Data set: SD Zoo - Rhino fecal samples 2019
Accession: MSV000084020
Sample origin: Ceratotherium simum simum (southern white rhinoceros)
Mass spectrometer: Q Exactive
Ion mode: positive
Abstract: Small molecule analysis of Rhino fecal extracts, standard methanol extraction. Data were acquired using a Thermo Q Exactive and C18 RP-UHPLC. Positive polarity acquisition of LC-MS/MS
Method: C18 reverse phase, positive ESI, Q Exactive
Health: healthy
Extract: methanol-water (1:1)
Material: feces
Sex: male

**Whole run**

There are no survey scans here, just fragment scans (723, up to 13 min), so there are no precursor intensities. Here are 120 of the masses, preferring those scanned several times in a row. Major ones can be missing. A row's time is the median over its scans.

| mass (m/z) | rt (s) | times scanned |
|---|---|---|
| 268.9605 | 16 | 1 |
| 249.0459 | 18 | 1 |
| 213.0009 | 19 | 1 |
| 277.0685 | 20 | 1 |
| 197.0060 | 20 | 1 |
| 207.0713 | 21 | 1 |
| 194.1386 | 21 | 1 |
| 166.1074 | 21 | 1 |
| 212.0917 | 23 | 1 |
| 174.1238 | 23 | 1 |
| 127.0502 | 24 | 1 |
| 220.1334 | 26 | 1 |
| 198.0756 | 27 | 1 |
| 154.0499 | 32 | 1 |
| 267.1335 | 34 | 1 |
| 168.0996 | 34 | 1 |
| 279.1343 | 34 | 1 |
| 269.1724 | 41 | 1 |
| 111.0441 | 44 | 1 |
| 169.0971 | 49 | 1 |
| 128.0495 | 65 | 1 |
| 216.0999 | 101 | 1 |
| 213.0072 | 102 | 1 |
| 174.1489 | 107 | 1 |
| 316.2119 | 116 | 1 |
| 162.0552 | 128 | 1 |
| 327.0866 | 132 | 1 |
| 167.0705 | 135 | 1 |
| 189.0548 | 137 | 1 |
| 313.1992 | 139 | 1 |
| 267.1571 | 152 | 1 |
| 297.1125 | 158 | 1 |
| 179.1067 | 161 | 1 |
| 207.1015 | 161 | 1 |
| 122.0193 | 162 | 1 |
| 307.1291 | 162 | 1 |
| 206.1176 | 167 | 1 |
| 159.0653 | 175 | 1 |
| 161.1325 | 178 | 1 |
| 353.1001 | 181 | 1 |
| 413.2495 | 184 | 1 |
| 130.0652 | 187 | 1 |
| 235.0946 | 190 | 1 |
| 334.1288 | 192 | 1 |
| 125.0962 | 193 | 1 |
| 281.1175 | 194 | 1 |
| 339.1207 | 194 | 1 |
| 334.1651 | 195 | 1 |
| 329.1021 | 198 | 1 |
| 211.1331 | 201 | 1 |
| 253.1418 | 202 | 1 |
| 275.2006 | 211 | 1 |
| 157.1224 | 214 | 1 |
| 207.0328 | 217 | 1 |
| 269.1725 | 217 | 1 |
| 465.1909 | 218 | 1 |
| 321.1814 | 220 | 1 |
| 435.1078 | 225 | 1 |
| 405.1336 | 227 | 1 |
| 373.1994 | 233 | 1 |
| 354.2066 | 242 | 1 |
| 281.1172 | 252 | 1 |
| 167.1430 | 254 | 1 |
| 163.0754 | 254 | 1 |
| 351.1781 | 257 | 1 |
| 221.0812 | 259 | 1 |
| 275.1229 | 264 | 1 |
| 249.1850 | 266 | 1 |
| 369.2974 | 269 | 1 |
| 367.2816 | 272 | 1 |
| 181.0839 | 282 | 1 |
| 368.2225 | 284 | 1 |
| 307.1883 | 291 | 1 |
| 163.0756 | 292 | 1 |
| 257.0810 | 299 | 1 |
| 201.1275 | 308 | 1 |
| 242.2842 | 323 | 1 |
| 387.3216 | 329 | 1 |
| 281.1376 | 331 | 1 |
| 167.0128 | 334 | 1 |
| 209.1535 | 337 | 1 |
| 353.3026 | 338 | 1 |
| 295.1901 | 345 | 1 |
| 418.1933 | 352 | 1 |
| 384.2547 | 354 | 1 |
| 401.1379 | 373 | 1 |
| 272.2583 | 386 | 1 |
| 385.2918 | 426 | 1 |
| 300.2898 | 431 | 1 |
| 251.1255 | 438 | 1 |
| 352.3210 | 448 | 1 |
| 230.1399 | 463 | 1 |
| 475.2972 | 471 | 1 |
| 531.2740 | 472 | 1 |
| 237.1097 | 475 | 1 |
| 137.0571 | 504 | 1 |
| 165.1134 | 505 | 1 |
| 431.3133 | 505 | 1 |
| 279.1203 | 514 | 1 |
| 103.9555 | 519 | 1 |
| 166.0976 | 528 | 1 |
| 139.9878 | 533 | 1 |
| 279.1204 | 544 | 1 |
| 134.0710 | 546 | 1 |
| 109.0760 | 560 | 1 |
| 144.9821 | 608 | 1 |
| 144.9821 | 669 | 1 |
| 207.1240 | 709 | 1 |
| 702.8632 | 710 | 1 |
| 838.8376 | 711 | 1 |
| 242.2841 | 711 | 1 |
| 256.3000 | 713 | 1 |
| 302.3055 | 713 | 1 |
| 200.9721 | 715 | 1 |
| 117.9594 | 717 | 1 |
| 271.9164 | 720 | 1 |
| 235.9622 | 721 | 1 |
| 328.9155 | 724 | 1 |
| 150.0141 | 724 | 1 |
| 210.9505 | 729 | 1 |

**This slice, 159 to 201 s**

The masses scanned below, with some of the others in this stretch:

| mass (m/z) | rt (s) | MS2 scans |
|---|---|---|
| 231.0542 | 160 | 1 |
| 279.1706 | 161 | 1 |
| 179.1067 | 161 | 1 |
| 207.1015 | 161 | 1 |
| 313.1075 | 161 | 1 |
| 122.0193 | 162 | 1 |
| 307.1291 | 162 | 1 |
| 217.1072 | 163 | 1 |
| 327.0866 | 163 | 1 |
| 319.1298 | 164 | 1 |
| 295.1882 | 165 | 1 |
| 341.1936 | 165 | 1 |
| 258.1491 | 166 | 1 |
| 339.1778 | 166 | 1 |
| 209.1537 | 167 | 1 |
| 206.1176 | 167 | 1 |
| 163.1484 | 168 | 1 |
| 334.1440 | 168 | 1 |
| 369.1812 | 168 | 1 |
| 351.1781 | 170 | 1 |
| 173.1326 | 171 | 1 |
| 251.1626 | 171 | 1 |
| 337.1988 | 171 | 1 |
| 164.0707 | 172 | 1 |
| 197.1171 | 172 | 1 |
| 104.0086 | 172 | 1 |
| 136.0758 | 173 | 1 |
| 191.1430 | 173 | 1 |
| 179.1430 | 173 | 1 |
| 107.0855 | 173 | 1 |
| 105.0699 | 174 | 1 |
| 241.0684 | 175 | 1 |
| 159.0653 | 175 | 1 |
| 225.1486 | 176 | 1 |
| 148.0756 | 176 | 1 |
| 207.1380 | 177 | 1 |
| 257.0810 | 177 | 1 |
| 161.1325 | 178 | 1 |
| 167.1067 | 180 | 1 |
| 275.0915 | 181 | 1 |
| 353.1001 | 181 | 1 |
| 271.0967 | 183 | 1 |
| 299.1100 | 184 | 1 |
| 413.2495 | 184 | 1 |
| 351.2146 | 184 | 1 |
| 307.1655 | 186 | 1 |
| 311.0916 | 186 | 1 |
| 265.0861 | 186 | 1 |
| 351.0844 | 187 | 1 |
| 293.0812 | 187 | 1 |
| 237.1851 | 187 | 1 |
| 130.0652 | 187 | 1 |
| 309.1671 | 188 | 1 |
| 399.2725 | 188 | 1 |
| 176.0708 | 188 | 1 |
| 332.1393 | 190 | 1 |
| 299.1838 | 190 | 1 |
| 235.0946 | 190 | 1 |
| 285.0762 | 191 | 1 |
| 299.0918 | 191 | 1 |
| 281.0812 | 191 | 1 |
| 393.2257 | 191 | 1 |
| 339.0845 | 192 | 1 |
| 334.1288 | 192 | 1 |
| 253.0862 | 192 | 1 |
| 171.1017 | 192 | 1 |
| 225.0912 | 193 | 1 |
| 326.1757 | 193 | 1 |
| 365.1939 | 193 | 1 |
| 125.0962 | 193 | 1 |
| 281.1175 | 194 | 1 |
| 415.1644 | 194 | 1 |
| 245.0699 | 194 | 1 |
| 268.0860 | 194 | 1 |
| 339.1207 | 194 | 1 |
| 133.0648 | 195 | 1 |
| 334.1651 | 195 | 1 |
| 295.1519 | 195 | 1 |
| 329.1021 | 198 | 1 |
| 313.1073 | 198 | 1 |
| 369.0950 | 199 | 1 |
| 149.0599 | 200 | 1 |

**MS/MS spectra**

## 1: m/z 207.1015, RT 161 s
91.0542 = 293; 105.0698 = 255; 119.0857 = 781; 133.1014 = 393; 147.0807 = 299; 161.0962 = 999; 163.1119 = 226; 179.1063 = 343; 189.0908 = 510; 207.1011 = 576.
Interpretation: The ion is C12H15O3+.
Peak assignments:
- m/z 91.0542 C7H7+
- m/z 105.0698 C8H9+
- m/z 119.0857 C9H11+ (C3H4O3 lost)
- m/z 133.1014 C10H13+ (C2H2O3 lost)
- m/z 147.0807 C10H11O+ (C2H4O2 lost)
- m/z 161.0962 C11H13O+ (CH2O2 lost)
- m/z 163.1119 C11H15O+ (CO2 lost)
- m/z 179.1063 C11H15O2+ (CO lost)
- m/z 189.0908 C12H13O2+ (H2O lost)
- m/z 207.1011 precursor

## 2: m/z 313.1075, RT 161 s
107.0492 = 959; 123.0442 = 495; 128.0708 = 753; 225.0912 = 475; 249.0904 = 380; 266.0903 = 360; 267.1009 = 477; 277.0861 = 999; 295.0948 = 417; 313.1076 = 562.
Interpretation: The ion is C18H17O5+.
Peak assignments:
- m/z 107.0492 C7H7O+
- m/z 123.0442 C7H7O2+
- m/z 225.0912 C15H13O2+ (C3H4O3 lost)
- m/z 249.0904 C17H13O2+ (CH2O2 + H2O lost)
- m/z 267.1009 C17H15O3+ (CH2O2 lost)
- m/z 277.0861 C18H13O3+ (2 H2O lost)
- m/z 313.1076 precursor

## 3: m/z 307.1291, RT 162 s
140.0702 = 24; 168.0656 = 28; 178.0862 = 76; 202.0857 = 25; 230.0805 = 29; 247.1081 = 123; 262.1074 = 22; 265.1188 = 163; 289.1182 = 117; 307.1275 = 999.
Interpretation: C15H19N2O5+; most likely C15H18N2O5 as [M+H]+. No structure assigned.
Peak assignments:
- m/z 140.0702 C7H10NO2+
- m/z 168.0656 C8H10NO3+
- m/z 178.0862 C10H12NO2+
- m/z 202.0857 C12H12NO2+
- m/z 230.0805 C13H12NO3+ (C2H7NO2 lost)
- m/z 247.1081 C13H15N2O3+ (C2H4O2 lost)
- m/z 262.1074 C14H16NO4+ (CH3NO lost)
- m/z 265.1188 C13H17N2O4+ (C2H2O lost)
- m/z 289.1182 C15H17N2O4+ (H2O lost)
- m/z 307.1275 precursor

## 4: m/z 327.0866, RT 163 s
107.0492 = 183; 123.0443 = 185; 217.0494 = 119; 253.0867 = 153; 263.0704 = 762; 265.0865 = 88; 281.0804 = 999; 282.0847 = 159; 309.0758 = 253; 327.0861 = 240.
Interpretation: C18H15O6+; most likely C18H14O6 as [M+H]+. No structure assigned.
Peak assignments:
- m/z 107.0492 C7H7O+
- m/z 123.0443 C7H7O2+
- m/z 217.0494 C12H9O4+
- m/z 253.0867 C16H13O3+ (C2H2O3 lost)
- m/z 263.0704 C17H11O3+ (CH2O2 + H2O lost)
- m/z 265.0865 C17H13O3+ (CH2O3 lost)
- m/z 281.0804 C17H13O4+ (CH2O2 lost)
- m/z 309.0758 C18H13O5+ (H2O lost)
- m/z 327.0861 precursor

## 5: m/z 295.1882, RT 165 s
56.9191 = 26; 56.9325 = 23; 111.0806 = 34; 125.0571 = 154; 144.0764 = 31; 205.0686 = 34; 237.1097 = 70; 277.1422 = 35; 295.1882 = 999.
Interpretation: Low-mass fragments fit 144.0764 C5H10N3O2+, 111.0806 C7H11O+. No confident formula. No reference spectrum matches.

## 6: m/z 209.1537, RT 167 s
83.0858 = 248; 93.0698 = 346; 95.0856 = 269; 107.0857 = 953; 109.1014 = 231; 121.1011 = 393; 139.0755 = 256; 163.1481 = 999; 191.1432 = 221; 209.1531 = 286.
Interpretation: The ion is C13H21O2+.
Peak assignments:
- m/z 83.0858 C6H11+
- m/z 93.0698 C7H9+
- m/z 95.0856 C7H11+
- m/z 107.0857 C8H11+
- m/z 109.1014 C8H13+
- m/z 121.1011 C9H13+ (C4H8O2 lost)
- m/z 139.0755 C8H11O2+ (C5H10 lost)
- m/z 163.1481 C12H19+ (CH2O2 lost)
- m/z 191.1432 C13H19O+ (H2O lost)
- m/z 209.1531 precursor

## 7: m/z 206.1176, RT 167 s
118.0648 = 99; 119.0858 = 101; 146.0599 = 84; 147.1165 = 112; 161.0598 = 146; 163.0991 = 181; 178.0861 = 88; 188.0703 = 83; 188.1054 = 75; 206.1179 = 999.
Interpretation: Ion formula probably C12H16NO2+.
Peak assignments:
- m/z 118.0648 C8H8N+ (C4H8O2 lost)
- m/z 119.0858 C9H11+ (C3H5NO2 lost)
- m/z 146.0599 C9H8NO+ (C3H8O lost)
- m/z 147.1165 C11H15+ (CHNO2 lost)
- m/z 161.0598 C10H9O2+ (C2H7N lost)
- m/z 163.0991 C10H13NO+•
- m/z 178.0861 C10H12NO2+ (C2H4 lost)
- m/z 206.1179 precursor

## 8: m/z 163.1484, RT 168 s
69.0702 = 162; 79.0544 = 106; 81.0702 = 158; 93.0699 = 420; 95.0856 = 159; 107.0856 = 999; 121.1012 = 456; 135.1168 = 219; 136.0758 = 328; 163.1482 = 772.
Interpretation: The ion is C12H19+.
Peak assignments:
- m/z 69.0702 C5H9+ (C7H10 lost)
- m/z 79.0544 C6H7+ (C6H12 lost)
- m/z 81.0702 C6H9+ (C6H10 lost)
- m/z 93.0699 C7H9+ (C5H10 lost)
- m/z 95.0856 C7H11+ (C5H8 lost)
- m/z 107.0856 C8H11+ (C4H8 lost)
- m/z 121.1012 C9H13+ (C3H6 lost)
- m/z 135.1168 C10H15+ (C2H4 lost)
- m/z 163.1482 precursor

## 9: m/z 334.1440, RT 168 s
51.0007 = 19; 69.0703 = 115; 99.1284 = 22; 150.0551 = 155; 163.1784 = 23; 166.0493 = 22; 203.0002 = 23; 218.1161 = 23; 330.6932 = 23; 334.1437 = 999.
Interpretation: Low-mass fragments fit 69.0703 C5H9+. Candidate ion formulas, none certain: C21H20NO3+ 0.42. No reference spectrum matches.

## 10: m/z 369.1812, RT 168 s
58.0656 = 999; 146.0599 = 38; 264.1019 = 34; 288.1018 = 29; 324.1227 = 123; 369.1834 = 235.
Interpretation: C21H25N2O4+; most likely C21H24N2O4 as [M+H]+. No structure assigned.
Peak assignments:
- m/z 58.0656 C3H8N+
- m/z 324.1227 C19H18NO4+ (C2H7N lost)
- m/z 369.1834 precursor

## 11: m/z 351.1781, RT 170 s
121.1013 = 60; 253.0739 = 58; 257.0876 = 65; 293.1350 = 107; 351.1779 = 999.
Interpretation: Ion formula probably C17H28NaO6+.

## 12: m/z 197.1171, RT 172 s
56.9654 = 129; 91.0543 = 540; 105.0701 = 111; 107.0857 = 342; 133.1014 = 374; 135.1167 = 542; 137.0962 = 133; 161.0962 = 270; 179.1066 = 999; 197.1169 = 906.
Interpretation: [M+H]+, C11H16O3, CC1(C)CC(O)CC2(C)OC(=O)C=C12, Loliolide [level 2].
Peak assignments:
- m/z 91.0543 C7H7+
- m/z 105.0701 C8H9+ (C3H8O3 lost)
- m/z 107.0857 C8H11+ (C3H6O3 lost)
- m/z 133.1014 C10H13+ (CH2O2 + H2O lost)
- m/z 135.1167 C10H15+ (CH2O3 lost)
- m/z 137.0962 C9H13O+ (C2H4O2 lost)
- m/z 161.0962 C11H13O+ (2 H2O lost)
- m/z 179.1066 C11H15O2+ (H2O lost)
- m/z 197.1169 precursor

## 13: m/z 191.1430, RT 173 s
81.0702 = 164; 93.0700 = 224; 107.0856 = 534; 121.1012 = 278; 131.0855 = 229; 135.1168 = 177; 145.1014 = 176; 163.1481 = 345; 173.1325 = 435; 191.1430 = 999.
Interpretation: The ion is C13H19O+.
Peak assignments:
- m/z 81.0702 C6H9+
- m/z 93.0700 C7H9+ (C6H10O lost)
- m/z 107.0856 C8H11+ (C5H8O lost)
- m/z 121.1012 C9H13+ (C4H6O lost)
- m/z 131.0855 C10H11+ (C3H8O lost)
- m/z 135.1168 C10H15+ (C3H4O lost)
- m/z 145.1014 C11H13+ (C2H6O lost)
- m/z 163.1481 C12H19+ (CO lost)
- m/z 173.1325 C13H17+ (H2O lost)
- m/z 191.1430 precursor

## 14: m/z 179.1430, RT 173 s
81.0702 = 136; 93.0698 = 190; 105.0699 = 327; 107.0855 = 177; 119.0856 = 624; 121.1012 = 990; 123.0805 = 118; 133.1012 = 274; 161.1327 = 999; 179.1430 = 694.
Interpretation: The ion is C12H19O+.
Peak assignments:
- m/z 81.0702 C6H9+ (C6H10O lost)
- m/z 93.0698 C7H9+ (C5H10O lost)
- m/z 105.0699 C8H9+ (C4H10O lost)
- m/z 107.0855 C8H11+ (C4H8O lost)
- m/z 119.0856 C9H11+ (C3H8O lost)
- m/z 121.1012 C9H13+ (C3H6O lost)
- m/z 123.0805 C8H11O+ (C4H8 lost)
- m/z 133.1012 C10H13+ (C2H6O lost)
- m/z 161.1327 C12H17+ (H2O lost)
- m/z 179.1430 precursor

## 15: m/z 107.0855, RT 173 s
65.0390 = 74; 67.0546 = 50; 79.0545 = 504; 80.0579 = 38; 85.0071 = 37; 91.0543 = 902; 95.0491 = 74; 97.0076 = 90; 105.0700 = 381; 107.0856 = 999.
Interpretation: The ion is C8H11+. May be an in-source fragment.
Peak assignments:
- m/z 65.0390 C5H5+ (C3H6 lost)
- m/z 67.0546 C5H7+ (C3H4 lost)
- m/z 79.0545 C6H7+ (C2H4 lost)
- m/z 91.0543 C7H7+ (CH4 lost)
- m/z 107.0856 precursor

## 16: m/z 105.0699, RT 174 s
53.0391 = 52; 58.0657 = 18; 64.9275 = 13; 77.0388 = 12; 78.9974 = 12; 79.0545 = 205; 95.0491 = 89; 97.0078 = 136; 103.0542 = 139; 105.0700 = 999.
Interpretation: The ion is C8H9+.

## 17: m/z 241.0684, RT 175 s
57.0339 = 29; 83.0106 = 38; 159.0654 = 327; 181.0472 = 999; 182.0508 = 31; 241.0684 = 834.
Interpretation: C9H14O6, seen as [M+Na]+; assigned to triacetin, CC(=O)OCC(COC(C)=O)OC(C)=O.
Peak assignments:
- m/z 159.0654 C7H11O4+ (C2H3NaO2 lost)
- m/z 181.0472 C7H10NaO4+ (C2H4O2 lost)
- m/z 241.0684 precursor
Chance of each structure for C9H14O6 [M+Na]+:
- 0.90 triacetin, CC(=O)OCC(COC(C)=O)OC(C)=O
- 0.10 something else

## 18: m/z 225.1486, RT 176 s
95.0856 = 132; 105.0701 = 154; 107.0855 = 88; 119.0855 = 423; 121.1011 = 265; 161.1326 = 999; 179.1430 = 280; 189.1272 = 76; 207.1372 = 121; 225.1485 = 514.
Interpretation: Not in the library, but it fragments like Lychnopholic acid (C=C1CCC=C(C(=O)O)CC(O)C2C1CC2(C)C) offset by -26.0157 = -C2H2. Formula C13H20O3, [M+H]+. The link is tentative.
Peak assignments:
- m/z 95.0856 C7H11+
- m/z 105.0701 C8H9+
- m/z 107.0855 C8H11+
- m/z 119.0855 C9H11+
- m/z 121.1011 C9H13+
- m/z 161.1326 C12H17+ (CH2O2 + H2O lost)
- m/z 179.1430 C12H19O+ (CH2O2 lost)
- m/z 189.1272 C13H17O+ (2 H2O lost)
- m/z 207.1372 C13H19O2+ (H2O lost)
- m/z 225.1485 precursor

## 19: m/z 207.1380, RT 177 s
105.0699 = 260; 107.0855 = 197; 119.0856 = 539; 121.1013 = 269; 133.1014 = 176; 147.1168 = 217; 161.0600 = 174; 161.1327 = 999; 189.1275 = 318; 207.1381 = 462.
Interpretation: Elutes with scan 18, and together they fit one molecule, C13H20O3, as [M+H]+ there and [M+H-H2O]+ here. That would make the ion C13H19O2+.
Peak assignments:
- m/z 105.0699 C8H9+
- m/z 107.0855 C8H11+
- m/z 119.0856 C9H11+ (C4H8O2 lost)
- m/z 121.1013 C9H13+ (C4H6O2 lost)
- m/z 133.1014 C10H13+ (C3H6O2 lost)
- m/z 147.1168 C11H15+ (C2H4O2 lost)
- m/z 161.1327 C12H17+ (CH2O2 lost)
- m/z 189.1275 C13H17O+ (H2O lost)
- m/z 207.1381 precursor

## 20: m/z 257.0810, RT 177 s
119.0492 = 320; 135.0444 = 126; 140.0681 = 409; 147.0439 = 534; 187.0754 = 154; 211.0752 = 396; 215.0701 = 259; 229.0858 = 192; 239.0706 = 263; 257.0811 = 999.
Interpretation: The ion is C15H13O4+.
Peak assignments:
- m/z 119.0492 C8H7O+
- m/z 135.0444 C8H7O2+
- m/z 147.0439 C9H7O2+
- m/z 187.0754 C12H11O2+ (C3H2O2 lost)
- m/z 211.0752 C14H11O2+ (CH2O2 lost)
- m/z 215.0701 C13H11O3+ (C2H2O lost)
- m/z 229.0858 C14H13O3+ (CO lost)
- m/z 239.0706 C15H11O3+ (H2O lost)
- m/z 257.0811 precursor

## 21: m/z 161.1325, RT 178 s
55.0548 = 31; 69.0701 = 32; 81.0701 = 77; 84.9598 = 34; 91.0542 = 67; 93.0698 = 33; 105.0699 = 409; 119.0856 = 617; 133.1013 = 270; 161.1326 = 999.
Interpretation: The ion is C12H17+.
Peak assignments:
- m/z 55.0548 C4H7+
- m/z 69.0701 C5H9+ (C7H8 lost)
- m/z 81.0701 C6H9+ (C6H8 lost)
- m/z 91.0542 C7H7+ (C5H10 lost)
- m/z 93.0698 C7H9+ (C5H8 lost)
- m/z 105.0699 C8H9+ (C4H8 lost)
- m/z 119.0856 C9H11+ (C3H6 lost)
- m/z 133.1013 C10H13+ (C2H4 lost)
- m/z 161.1326 precursor

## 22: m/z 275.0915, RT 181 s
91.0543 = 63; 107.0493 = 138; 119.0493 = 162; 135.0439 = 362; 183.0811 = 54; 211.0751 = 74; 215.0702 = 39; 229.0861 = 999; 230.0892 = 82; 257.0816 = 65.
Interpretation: C15H15O5+; most likely C15H14O5 as [M+H]+. No structure assigned. Class: Stilbenes.
Peak assignments:
- m/z 91.0543 C7H7+
- m/z 107.0493 C7H7O+
- m/z 119.0493 C8H7O+
- m/z 135.0439 C8H7O2+
- m/z 183.0811 C13H11O+ (C2H4O4 lost)
- m/z 211.0751 C14H11O2+ (CH2O2 + H2O lost)
- m/z 229.0861 C14H13O3+ (CH2O2 lost)
- m/z 257.0816 C15H13O4+ (H2O lost)

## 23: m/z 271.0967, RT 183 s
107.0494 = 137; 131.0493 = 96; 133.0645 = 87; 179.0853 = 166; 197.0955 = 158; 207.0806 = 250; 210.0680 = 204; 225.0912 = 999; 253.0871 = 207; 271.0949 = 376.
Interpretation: C16H15O4+; most likely C16H14O4 as [M+H]+. No structure assigned.
Peak assignments:
- m/z 107.0494 C7H7O+
- m/z 131.0493 C9H7O+
- m/z 133.0645 C9H9O+
- m/z 179.0853 C14H11+ (C2H4O4 lost)
- m/z 197.0955 C14H13O+ (C2H2O3 lost)
- m/z 207.0806 C15H11O+ (CH2O2 + H2O lost)
- m/z 210.0680 C14H10O2+•
- m/z 225.0912 C15H13O2+ (CH2O2 lost)
- m/z 253.0871 C16H13O3+ (H2O lost)
- m/z 271.0949 precursor
Chance of each structure for C16H14O4 [M+H]+:
- 0.15 2-(6-hydroxy-9H-xanthen-3-yl)propanoic acid, CC(C(=O)O)c1ccc2c(c1)Oc1cc(O)ccc1C2
- 0.08 O=C(O)Cc1cc(O)cc(C=Cc2ccc(O)cc2)c1
- 0.03 2-[3-(3-hydroxybenzoyl)phenyl]propanoic acid, CC(C(=O)O)c1cccc(C(=O)c2cccc(O)c2)c1
- 0.74 something else

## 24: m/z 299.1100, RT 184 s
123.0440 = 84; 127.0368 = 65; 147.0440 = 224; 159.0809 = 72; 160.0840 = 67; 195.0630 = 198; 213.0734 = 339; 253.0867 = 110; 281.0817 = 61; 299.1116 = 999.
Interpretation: Ion formula probably C12H20NaO7+. This scan alone may not settle the call.
Peak assignments:
- m/z 123.0440 C7H7O2+
- m/z 127.0368 C4H8NaO3+
- m/z 147.0440 C9H7O2+
- m/z 159.0809 C11H11O+
- m/z 195.0630 C8H12NaO4+
- m/z 213.0734 C8H14NaO5+ (C4H6O2 lost)
- m/z 299.1116 precursor

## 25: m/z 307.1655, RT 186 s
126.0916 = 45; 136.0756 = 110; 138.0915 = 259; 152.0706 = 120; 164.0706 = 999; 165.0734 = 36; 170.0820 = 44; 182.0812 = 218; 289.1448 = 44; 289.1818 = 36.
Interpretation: The ion is C16H23N2O4+.
Peak assignments:
- m/z 126.0916 C7H12NO+
- m/z 136.0756 C8H10NO+
- m/z 138.0915 C8H12NO+
- m/z 152.0706 C8H10NO2+
- m/z 164.0706 C9H10NO2+
- m/z 170.0820 C8H12NO3+
- m/z 182.0812 C9H12NO3+

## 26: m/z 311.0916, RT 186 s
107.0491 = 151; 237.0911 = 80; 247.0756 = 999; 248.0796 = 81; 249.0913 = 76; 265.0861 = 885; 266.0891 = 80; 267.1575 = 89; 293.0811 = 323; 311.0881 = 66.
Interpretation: C18H15O5+; most likely C18H14O5 as [M+H]+. No structure assigned.
Peak assignments:
- m/z 107.0491 C7H7O+
- m/z 237.0911 C16H13O2+ (C2H2O3 lost)
- m/z 247.0756 C17H11O2+ (CH2O2 + H2O lost)
- m/z 249.0913 C17H13O2+ (CH2O3 lost)
- m/z 265.0861 C17H13O3+ (CH2O2 lost)
- m/z 293.0811 C18H13O4+ (H2O lost)
- m/z 311.0881 precursor

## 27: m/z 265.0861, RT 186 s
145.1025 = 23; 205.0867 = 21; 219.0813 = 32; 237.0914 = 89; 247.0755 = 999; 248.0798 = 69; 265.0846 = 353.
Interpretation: The ion is C17H13O3+.
Peak assignments:
- m/z 237.0914 C16H13O2+ (CO lost)
- m/z 247.0755 C17H11O2+ (H2O lost)
- m/z 265.0846 precursor

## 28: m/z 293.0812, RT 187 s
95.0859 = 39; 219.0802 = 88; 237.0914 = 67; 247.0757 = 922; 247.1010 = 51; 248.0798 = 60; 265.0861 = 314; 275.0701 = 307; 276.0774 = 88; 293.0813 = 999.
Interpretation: Elutes with scan 26, and the two masses fit one molecule, C18H14O5, as [M+H]+ there and [M+H-H2O]+ here. That would make the ion C18H13O4+.
Peak assignments:
- m/z 219.0802 C16H11O+ (C2H2O3 lost)
- m/z 237.0914 C16H13O2+ (C2O2 lost)
- m/z 247.0757 C17H11O2+ (CH2O2 lost)
- m/z 265.0861 C17H13O3+ (CO lost)
- m/z 275.0701 C18H11O3+ (H2O lost)
- m/z 293.0813 precursor

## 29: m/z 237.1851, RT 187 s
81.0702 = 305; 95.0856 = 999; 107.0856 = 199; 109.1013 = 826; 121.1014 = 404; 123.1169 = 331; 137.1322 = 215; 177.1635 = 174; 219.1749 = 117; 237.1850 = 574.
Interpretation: C15H25O2+; most likely C15H24O2 as [M+H]+. No structure assigned.
Peak assignments:
- m/z 81.0702 C6H9+
- m/z 95.0856 C7H11+
- m/z 107.0856 C8H11+
- m/z 109.1013 C8H13+
- m/z 121.1014 C9H13+
- m/z 123.1169 C9H15+
- m/z 137.1322 C10H17+
- m/z 177.1635 C13H21+ (C2H4O2 lost)
- m/z 219.1749 C15H23O+ (H2O lost)
- m/z 237.1850 precursor

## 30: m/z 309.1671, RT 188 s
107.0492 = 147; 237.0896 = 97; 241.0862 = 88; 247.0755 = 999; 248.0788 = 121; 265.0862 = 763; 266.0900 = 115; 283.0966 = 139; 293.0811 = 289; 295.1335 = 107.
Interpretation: Ion formula probably C15H26NaO5+. This ion alone may not settle the call. Much of the strong signal is not assigned to this ion.

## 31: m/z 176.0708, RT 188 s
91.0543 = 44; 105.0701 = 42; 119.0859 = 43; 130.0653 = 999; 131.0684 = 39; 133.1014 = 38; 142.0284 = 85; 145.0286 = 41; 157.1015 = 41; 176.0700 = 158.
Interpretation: C10H10NO2+; most likely C10H9NO2 as [M+H]+. No structure assigned. Class: Indoles and derivatives.
Peak assignments:
- m/z 91.0543 C7H7+ (C3H3NO2 lost)
- m/z 105.0701 C8H9+ (C2HNO2 lost)
- m/z 130.0653 C9H8N+ (CH2O2 lost)
- m/z 145.0286 C9H5O2+ (CH5N lost)
- m/z 176.0700 precursor
Chance of each structure for C10H9NO2 [M+H]+:
- 0.37 Indole-3-acetic acid, O=C(O)Cc1c[nH]c2ccccc12
- 0.04 1,2-dihydroquinoline-2-carboxylic acid, O=C(O)C1C=Cc2ccccc2N1
- 0.59 something else

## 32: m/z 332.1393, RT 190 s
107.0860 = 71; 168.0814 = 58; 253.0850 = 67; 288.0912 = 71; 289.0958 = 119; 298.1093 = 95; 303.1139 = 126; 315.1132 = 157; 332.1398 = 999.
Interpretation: C20H18N3O2+; most likely C20H17N3O2 as [M+H]+. No structure assigned.
Peak assignments:
- m/z 107.0860 C8H11+
- m/z 168.0814 C12H10N+
- m/z 253.0850 C14H11N3O2+•
- m/z 303.1139 C19H15N2O2+ (CH3N lost)
- m/z 315.1132 C20H15N2O2+ (NH3 lost)
- m/z 332.1398 precursor

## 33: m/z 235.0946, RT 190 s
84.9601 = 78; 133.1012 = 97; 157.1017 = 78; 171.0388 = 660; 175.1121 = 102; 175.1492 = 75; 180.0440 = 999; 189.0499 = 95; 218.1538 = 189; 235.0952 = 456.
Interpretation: Low-mass fragments fit 133.1012 C10H13+. No confident formula. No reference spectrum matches.

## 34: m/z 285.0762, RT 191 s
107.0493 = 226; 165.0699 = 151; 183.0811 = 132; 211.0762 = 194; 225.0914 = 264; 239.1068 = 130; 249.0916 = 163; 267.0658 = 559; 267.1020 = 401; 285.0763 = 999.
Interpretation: The ion is C16H13O5+.
Peak assignments:
- m/z 107.0493 C7H7O+
- m/z 165.0699 C13H9+
- m/z 183.0811 C13H11O+
- m/z 211.0762 C14H11O2+ (C2H2O3 lost)
- m/z 267.0658 C16H11O4+ (H2O lost)
- m/z 285.0763 precursor
Chance of each structure for C16H12O5 [M+H]+:
- 0.15 brazilein, O=C1C=C2CC3(O)COc4cc(O)ccc4C3=C2C=C1O
- 0.85 something else

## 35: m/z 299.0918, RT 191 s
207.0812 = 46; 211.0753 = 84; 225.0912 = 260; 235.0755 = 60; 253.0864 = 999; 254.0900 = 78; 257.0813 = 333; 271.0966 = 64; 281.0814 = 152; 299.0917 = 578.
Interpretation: The ion is C17H15O5+.
Peak assignments:
- m/z 207.0812 C15H11O+ (C2H4O4 lost)
- m/z 211.0753 C14H11O2+ (C3H4O3 lost)
- m/z 225.0912 C15H13O2+ (C2H2O3 lost)
- m/z 235.0755 C16H11O2+ (CH2O2 + H2O lost)
- m/z 253.0864 C16H13O3+ (CH2O2 lost)
- m/z 257.0813 C15H13O4+ (C2H2O lost)
- m/z 271.0966 C16H15O4+ (CO lost)
- m/z 281.0814 C17H13O4+ (H2O lost)
- m/z 299.0917 precursor

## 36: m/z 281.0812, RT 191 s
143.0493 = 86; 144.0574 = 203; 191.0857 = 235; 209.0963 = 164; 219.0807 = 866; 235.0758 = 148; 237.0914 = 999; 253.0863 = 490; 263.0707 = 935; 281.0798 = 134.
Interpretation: The ion is C17H13O4+. Class: Naphthalenes.
Peak assignments:
- m/z 143.0493 C10H7O+
- m/z 144.0574 C10H8O+•
- m/z 191.0857 C15H11+ (C2H2O4 lost)
- m/z 209.0963 C15H13O+ (C2O3 lost)
- m/z 219.0807 C16H11O+ (CH2O3 lost)
- m/z 235.0758 C16H11O2+ (CH2O2 lost)
- m/z 237.0914 C16H13O2+ (CO2 lost)
- m/z 253.0863 C16H13O3+ (CO lost)
- m/z 263.0707 C17H11O3+ (H2O lost)
- m/z 281.0798 precursor

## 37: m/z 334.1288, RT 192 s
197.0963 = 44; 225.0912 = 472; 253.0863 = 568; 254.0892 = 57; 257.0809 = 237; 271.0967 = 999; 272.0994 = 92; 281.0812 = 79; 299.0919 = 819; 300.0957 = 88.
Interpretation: C17H20NO6+; most likely C17H16O6 as [M+NH4]+. No structure assigned.
Peak assignments:
- m/z 197.0963 C14H13O+
- m/z 225.0912 C15H13O2+
- m/z 253.0863 C16H13O3+
- m/z 257.0809 C15H13O4+ (C2H7NO2 lost)
- m/z 271.0967 C16H15O4+ (CH5NO2 lost)
- m/z 281.0812 C17H13O4+ (2 H2O + NH3 lost)
- m/z 299.0919 C17H15O5+ (H2O + NH3 lost)
Chance of each structure for C17H16O6 [M+NH4]+:
- 0.20 O=C(O)Cc1cc(Cc2ccc(O)c(CC(=O)O)c2)ccc1O
- 0.04 O=C(O)CCc1ccc(O)c(-c2cc(CC(=O)O)ccc2O)c1 (in silico)
- 0.76 something else

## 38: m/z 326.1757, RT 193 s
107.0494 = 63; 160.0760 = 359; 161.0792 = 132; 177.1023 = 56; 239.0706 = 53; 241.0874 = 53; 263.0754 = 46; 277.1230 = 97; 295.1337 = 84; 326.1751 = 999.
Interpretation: C20H24NO3+; most likely C20H23NO3 as [M+H]+. No structure assigned. This scan alone may not settle the call.
Peak assignments:
- m/z 107.0494 C7H7O+
- m/z 160.0760 C10H10NO+
- m/z 239.0706 C15H11O3+ (C5H13N lost)
- m/z 277.1230 C19H17O2+
- m/z 295.1337 C19H19O3+ (CH5N lost)
- m/z 326.1751 precursor

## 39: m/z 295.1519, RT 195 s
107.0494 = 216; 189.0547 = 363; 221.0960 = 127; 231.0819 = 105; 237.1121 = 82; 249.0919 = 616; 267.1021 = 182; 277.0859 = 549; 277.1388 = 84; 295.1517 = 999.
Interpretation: No confident formula. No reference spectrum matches.

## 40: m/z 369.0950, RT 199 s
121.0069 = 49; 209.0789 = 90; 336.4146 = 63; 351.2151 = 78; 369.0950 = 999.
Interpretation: Ion formula probably C18H18NaO7+. This scan alone may not settle the call.

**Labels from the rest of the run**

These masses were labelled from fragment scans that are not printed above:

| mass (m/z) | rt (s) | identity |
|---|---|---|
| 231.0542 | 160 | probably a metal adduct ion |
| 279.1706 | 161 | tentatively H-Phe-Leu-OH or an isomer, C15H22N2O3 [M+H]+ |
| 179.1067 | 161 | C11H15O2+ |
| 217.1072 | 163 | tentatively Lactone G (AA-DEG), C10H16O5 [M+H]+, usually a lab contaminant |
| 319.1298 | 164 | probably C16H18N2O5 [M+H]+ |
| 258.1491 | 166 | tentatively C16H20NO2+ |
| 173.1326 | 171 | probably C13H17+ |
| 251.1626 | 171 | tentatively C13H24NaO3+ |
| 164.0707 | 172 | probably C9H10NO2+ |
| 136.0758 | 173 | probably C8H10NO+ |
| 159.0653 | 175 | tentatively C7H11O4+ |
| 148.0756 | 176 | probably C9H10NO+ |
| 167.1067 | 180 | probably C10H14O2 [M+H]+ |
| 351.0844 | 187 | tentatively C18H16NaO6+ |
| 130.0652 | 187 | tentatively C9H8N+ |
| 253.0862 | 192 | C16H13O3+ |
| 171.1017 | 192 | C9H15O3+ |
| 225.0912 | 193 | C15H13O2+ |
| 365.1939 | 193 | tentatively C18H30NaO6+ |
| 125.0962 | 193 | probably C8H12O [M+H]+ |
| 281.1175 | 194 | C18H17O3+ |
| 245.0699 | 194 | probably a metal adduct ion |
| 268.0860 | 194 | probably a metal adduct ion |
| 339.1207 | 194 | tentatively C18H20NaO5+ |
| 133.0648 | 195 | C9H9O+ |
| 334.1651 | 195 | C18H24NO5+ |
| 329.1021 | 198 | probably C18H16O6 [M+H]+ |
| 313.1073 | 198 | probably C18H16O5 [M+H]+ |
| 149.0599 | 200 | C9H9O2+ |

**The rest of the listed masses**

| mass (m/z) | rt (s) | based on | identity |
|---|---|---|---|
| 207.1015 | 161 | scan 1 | C12H15O3+ |
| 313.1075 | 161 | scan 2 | C18H17O5+ |
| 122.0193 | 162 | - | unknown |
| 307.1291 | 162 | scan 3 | probably C15H18N2O5 [M+H]+ |
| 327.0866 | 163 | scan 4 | probably C18H14O6 [M+H]+ |
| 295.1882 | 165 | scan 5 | unknown |
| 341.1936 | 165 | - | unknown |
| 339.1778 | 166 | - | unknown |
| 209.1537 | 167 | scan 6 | C13H21O2+ |
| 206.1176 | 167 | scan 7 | tentatively C12H16NO2+ |
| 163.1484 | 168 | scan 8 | C12H19+ |
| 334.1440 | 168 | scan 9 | unknown |
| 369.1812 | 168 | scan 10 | probably C21H24N2O4 [M+H]+ |
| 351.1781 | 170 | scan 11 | tentatively C17H28NaO6+ |
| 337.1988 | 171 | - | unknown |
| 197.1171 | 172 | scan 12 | putatively Loliolide, C11H16O3 [M+H]+ |
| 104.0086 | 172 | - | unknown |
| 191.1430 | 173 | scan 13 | C13H19O+ |
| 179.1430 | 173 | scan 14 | C12H19O+ |
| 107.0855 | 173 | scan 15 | C8H11+ |
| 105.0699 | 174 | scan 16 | probably C8H9+ |
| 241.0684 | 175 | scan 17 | triacetin, C9H14O6 [M+Na]+ |
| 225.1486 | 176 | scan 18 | probably C13H20O3 [M+H]+ |
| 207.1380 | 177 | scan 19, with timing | probably [M+H-H2O]+ of the molecule that gives 225.1486 (C13H20O3) |
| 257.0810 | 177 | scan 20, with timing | probably [M+H-H2O]+ of the molecule that gives 275.0915 (C15H14O5) |
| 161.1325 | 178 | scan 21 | C12H17+ |
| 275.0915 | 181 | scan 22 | probably C15H14O5 [M+H]+ |
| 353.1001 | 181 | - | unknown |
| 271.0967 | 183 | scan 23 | probably C16H14O4 [M+H]+ |
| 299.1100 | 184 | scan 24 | tentatively C12H20NaO7+ |
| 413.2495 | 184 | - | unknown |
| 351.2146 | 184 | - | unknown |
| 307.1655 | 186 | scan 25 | C16H23N2O4+ |
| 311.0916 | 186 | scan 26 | probably C18H14O5 [M+H]+ |
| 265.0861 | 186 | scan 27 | C17H13O3+ |
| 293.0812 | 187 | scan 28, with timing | probably [M+H-H2O]+ of the molecule that gives 311.0916 (C18H14O5) |
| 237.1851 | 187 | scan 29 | probably C15H24O2 [M+H]+ |
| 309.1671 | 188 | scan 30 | tentatively C15H26NaO5+ (the spectrum may be mixed) |
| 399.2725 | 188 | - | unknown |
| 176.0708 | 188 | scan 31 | probably C10H9NO2 [M+H]+ |
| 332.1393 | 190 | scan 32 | probably C20H17N3O2 [M+H]+ |
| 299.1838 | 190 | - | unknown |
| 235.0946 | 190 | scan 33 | unknown |
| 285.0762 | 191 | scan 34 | C16H13O5+ |
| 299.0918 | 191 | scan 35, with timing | probably [M+H-H2O]+ of the molecule that gives 334.1288 (C17H16O6) |
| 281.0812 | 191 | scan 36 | C17H13O4+ |
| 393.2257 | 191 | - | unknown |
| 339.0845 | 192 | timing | probably [M+Na]+ of the molecule that gives 334.1288 (C17H16O6) |
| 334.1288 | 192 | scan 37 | probably C17H16O6 [M+NH4]+ |
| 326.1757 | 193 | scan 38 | probably C20H23NO3 [M+H]+ |
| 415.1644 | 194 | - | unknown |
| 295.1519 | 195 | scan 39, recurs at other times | unknown (perhaps background, or a peak's tail) |
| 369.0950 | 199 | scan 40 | tentatively C18H18NaO7+ |

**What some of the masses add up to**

- At 176 s, 2 masses probably come from one molecule, C13H20O3: 225.1486 [M+H]+ and 207.1380 [M+H-H2O]+.
- At 181 s, 2 masses probably come from one molecule, C15H14O5: 275.0915 [M+H]+ and 257.0810 [M+H-H2O]+.
- At 186 s, 2 masses probably come from one molecule, C18H14O5: 311.0916 [M+H]+ and 293.0812 [M+H-H2O]+.
- At 192 s, 3 masses probably come from one molecule, C17H16O6: 334.1288 [M+NH4]+, 339.0845 [M+Na]+ and 299.0918 [M+H-H2O]+.